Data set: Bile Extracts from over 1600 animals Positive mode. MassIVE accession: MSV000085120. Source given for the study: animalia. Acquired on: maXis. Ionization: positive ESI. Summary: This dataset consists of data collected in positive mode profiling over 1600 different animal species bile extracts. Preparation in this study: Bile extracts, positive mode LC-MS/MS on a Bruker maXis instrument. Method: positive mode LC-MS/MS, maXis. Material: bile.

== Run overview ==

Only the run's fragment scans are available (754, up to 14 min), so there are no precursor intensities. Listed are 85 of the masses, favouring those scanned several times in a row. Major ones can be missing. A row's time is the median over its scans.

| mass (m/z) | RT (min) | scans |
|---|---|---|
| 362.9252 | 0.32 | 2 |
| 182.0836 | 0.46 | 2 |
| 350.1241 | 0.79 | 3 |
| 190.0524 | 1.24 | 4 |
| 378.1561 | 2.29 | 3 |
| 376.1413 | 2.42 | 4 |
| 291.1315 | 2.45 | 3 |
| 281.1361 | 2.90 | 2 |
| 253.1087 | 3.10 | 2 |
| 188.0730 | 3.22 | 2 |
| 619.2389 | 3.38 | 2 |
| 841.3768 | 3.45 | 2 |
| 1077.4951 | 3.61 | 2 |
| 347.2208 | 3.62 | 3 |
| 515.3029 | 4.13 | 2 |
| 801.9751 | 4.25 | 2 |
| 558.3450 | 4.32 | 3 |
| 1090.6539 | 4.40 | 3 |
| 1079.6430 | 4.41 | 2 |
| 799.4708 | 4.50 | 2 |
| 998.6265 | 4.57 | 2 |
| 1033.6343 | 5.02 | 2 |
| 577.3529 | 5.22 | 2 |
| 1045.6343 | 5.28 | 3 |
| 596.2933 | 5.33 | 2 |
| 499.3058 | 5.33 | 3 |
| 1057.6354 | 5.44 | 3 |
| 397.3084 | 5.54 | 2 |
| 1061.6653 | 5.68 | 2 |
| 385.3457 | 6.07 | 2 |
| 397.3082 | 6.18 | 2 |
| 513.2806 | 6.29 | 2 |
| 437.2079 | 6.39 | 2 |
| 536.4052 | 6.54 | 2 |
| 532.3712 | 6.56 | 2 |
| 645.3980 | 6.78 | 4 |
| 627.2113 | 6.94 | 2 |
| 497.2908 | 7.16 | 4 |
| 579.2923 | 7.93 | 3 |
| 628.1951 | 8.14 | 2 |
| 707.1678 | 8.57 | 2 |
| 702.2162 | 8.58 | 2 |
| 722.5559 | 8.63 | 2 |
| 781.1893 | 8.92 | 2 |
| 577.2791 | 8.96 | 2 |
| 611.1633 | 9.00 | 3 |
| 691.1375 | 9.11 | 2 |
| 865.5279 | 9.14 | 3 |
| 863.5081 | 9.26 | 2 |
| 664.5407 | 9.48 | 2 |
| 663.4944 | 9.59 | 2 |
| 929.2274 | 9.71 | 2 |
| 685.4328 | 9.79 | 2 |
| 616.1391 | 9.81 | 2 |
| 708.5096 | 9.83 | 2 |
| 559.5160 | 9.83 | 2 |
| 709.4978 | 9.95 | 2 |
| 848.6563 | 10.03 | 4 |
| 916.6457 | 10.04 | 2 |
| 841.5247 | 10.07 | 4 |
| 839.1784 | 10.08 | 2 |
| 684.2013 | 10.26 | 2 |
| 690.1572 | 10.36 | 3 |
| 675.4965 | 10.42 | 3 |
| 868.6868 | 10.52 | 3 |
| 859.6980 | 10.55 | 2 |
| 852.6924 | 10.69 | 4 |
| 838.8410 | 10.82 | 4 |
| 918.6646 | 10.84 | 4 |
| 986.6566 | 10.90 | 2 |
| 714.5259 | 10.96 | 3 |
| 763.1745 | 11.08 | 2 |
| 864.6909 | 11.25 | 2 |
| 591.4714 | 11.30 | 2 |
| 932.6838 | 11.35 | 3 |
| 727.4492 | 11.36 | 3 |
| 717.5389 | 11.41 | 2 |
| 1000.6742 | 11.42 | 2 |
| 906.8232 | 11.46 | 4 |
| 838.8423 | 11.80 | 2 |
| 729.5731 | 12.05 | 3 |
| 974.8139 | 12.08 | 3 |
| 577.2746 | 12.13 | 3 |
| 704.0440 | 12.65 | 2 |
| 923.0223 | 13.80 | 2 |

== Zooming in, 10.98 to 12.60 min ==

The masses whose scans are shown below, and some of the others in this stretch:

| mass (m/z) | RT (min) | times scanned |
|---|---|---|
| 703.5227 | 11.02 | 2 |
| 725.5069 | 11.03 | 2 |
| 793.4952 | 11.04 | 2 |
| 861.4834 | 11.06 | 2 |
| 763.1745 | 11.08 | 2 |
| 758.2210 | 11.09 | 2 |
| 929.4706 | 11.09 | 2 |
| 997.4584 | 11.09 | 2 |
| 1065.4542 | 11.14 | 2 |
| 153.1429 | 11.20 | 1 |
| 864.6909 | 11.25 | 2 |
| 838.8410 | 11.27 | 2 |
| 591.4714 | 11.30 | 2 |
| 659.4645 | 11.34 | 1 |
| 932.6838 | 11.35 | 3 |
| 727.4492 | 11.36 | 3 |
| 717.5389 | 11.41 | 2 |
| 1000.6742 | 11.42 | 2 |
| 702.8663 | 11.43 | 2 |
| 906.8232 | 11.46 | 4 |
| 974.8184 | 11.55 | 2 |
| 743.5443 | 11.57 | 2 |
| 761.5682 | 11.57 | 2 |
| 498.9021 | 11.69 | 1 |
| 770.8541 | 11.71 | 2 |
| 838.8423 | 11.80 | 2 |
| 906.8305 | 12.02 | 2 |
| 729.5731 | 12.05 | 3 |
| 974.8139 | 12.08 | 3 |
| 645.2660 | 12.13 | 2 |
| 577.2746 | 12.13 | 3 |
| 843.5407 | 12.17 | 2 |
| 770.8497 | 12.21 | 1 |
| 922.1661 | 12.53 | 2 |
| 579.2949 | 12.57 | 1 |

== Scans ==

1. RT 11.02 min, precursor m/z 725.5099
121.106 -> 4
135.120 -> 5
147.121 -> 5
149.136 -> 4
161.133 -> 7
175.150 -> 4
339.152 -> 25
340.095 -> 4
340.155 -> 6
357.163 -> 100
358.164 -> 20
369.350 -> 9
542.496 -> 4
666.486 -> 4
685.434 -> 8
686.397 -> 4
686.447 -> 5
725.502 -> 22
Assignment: Ion formula probably C41H74O8P+. Another ion of the same compound would help confirm this.

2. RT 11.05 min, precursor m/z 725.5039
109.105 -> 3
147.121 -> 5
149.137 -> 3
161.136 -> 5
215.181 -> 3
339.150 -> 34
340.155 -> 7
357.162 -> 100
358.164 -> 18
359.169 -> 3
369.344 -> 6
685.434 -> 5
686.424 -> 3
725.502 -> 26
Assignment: Ion formula probably C41H74O8P+. Another ion of the same compound would help confirm this. Estimated probability 0.65.

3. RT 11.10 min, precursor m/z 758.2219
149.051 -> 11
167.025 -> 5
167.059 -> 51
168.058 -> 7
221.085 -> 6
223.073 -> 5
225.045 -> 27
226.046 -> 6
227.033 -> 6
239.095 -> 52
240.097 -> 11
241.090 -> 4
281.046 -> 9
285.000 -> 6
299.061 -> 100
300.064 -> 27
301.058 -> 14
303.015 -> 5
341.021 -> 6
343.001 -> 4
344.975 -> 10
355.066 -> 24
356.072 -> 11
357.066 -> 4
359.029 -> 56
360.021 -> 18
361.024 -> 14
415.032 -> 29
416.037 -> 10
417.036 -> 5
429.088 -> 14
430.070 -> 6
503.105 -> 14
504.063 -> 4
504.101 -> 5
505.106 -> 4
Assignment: Reads as siloxane background ion. Estimated probability 0.95.

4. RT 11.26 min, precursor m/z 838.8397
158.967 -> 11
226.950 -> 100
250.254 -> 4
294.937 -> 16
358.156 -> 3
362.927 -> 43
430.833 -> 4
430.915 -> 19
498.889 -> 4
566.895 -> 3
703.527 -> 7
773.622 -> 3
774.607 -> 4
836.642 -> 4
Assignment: Reads as salt cluster ion. Estimated probability 0.89.

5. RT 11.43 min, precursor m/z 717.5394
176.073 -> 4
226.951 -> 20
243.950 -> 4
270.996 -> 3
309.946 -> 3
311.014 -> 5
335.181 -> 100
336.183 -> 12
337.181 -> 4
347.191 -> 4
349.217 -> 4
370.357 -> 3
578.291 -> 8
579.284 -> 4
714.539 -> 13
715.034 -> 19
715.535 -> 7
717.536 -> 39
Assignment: Ion C45H74NaO5+, likely [M+Na]+ of C45H74O5; structure open. Estimated probability 0.76. Likely class: Steroids and steroid derivatives. This scan alone may not settle the call.
Structure candidates for C45H74O5 [M+Na]+, most likely first: CCCCCC(O)C=CC1C(O)CC(O)C1CC=CCC(=O)OC1CCC2(C)C(=CCC3C2CCC2(C)C(C(C)CCCC(C)C)CCC32)C1 (0.33) | something else (0.67)
Fragment ions: 717.536 = C45H74NaO5+ precursor | 349.217 = C24H29O2+ | 337.181 = C22H25O3+

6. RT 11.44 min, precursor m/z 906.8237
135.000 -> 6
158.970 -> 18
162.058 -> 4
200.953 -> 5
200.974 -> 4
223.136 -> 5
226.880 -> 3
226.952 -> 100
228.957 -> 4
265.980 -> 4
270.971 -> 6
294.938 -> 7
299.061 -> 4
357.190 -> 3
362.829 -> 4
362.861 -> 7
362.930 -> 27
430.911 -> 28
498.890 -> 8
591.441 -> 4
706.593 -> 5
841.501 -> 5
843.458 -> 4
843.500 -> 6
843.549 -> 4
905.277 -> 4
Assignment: Reads as salt cluster ion. This scan alone may not settle the call. Estimated probability 0.88.

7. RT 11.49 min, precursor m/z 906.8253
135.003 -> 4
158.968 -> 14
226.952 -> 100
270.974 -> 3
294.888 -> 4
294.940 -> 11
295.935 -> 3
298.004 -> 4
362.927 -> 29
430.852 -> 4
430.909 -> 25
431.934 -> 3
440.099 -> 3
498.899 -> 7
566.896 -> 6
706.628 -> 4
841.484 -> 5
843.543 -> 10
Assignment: Reads as salt cluster ion. Estimated probability 0.90.

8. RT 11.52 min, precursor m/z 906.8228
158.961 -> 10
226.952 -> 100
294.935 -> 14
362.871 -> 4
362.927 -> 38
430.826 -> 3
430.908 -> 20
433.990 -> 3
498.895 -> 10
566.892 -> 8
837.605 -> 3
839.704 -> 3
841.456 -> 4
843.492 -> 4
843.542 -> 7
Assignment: Reads as salt cluster ion. Estimated probability 0.90.

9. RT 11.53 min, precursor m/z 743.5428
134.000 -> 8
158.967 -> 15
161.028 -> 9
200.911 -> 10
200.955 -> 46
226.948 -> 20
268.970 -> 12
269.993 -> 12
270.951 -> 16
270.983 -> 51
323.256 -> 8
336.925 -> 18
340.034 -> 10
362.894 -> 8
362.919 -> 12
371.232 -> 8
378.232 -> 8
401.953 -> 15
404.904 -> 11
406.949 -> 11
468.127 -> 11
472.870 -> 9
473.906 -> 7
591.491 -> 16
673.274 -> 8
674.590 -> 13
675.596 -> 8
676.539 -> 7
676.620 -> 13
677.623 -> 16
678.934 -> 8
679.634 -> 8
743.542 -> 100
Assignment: Ion formula probably C41H77NO8P+. The selected precursor is its M+1 isotope peak.

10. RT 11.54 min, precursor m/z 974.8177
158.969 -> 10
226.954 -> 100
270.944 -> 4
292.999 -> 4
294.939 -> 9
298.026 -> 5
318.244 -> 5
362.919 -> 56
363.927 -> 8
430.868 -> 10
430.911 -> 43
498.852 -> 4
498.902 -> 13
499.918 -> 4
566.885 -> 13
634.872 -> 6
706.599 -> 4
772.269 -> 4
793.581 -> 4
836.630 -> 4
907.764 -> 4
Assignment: Reads as salt cluster ion. Estimated probability 0.65.

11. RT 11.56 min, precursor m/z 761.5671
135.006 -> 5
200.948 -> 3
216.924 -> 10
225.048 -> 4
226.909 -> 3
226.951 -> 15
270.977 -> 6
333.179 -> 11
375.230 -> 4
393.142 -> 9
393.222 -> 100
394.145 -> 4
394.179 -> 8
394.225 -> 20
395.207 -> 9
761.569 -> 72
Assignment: Ion formula probably C47H78NaO6+.

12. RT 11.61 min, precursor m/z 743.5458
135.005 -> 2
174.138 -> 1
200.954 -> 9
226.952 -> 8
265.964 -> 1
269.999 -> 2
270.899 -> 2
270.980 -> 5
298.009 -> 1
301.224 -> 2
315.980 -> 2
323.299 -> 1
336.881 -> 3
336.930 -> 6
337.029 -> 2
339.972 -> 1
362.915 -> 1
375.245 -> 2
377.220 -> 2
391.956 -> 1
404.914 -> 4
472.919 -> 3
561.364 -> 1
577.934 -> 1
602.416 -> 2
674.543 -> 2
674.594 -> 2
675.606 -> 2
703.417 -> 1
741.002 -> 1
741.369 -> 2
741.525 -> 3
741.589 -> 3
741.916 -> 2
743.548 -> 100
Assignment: Ion formula probably C41H77NO8P+. The selected precursor is its M+1 isotope peak.

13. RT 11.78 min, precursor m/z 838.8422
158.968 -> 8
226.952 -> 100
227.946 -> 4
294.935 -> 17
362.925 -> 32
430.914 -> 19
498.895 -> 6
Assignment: Reads as salt cluster ion. Estimated probability 0.89.

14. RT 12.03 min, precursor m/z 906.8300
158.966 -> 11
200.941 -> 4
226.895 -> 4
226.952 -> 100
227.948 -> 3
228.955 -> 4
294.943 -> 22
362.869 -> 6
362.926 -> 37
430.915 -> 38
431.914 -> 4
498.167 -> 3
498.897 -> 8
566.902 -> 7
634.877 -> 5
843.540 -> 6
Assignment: Reads as salt cluster ion. Estimated probability 0.90.

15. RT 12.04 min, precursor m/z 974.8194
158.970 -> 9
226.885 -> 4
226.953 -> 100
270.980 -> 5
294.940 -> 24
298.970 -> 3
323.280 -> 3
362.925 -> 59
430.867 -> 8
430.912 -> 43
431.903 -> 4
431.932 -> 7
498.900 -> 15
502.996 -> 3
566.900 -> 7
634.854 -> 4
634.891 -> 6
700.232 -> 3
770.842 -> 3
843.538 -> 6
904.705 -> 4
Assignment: Ion formula probably C63H108NO6+. This scan alone may not settle the call. Some main peaks are unassigned, so the spectrum may be mixed.

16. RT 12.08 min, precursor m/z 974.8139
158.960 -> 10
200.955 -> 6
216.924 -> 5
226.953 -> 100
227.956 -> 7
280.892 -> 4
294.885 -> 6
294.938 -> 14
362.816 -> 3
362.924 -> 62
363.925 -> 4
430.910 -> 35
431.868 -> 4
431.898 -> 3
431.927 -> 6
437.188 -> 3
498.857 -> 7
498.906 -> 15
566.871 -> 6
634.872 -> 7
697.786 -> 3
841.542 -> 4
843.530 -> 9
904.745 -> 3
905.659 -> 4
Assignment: Reads as salt cluster ion. Estimated probability 0.65.

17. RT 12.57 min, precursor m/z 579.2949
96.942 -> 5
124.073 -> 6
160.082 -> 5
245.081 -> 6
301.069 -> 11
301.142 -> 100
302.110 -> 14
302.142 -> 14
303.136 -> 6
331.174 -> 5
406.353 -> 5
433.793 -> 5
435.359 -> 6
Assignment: The ion is C32H44NaO8+. Estimated probability 0.91.
Fragment ions: 245.081 = C14H13O4+

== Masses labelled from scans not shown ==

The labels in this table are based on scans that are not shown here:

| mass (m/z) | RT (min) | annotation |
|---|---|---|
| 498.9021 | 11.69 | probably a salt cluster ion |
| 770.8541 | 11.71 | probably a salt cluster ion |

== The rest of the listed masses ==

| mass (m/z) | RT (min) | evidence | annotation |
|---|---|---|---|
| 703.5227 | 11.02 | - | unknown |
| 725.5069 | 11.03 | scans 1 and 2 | tentatively C41H74O8P+ |
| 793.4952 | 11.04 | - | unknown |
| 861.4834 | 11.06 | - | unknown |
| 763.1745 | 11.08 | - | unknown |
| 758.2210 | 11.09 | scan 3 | probably a siloxane background ion |
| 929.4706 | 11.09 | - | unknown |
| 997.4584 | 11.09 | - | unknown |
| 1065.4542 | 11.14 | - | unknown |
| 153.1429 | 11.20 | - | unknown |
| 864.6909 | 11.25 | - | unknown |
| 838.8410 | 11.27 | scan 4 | probably a salt cluster ion |
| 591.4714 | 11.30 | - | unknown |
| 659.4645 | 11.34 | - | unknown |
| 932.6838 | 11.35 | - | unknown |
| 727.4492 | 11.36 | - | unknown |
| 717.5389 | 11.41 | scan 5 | probably C45H74O5 [M+Na]+ |
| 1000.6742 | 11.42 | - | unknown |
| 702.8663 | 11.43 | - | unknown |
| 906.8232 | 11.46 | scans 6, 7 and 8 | probably a salt cluster ion |
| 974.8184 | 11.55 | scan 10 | probably a salt cluster ion |
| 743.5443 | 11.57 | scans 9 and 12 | perhaps an isotope peak of C41H77NO8P+ |
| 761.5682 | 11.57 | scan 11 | tentatively C47H78NaO6+ |
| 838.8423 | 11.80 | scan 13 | probably a salt cluster ion |
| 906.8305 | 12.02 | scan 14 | probably a salt cluster ion |
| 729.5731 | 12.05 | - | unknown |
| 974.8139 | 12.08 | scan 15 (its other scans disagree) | tentatively C63H108NO6+ (the spectrum may be mixed) |
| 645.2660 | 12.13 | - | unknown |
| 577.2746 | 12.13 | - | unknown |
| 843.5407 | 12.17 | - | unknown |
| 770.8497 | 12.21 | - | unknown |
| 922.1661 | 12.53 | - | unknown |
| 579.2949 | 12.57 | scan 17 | C32H44NaO8+ |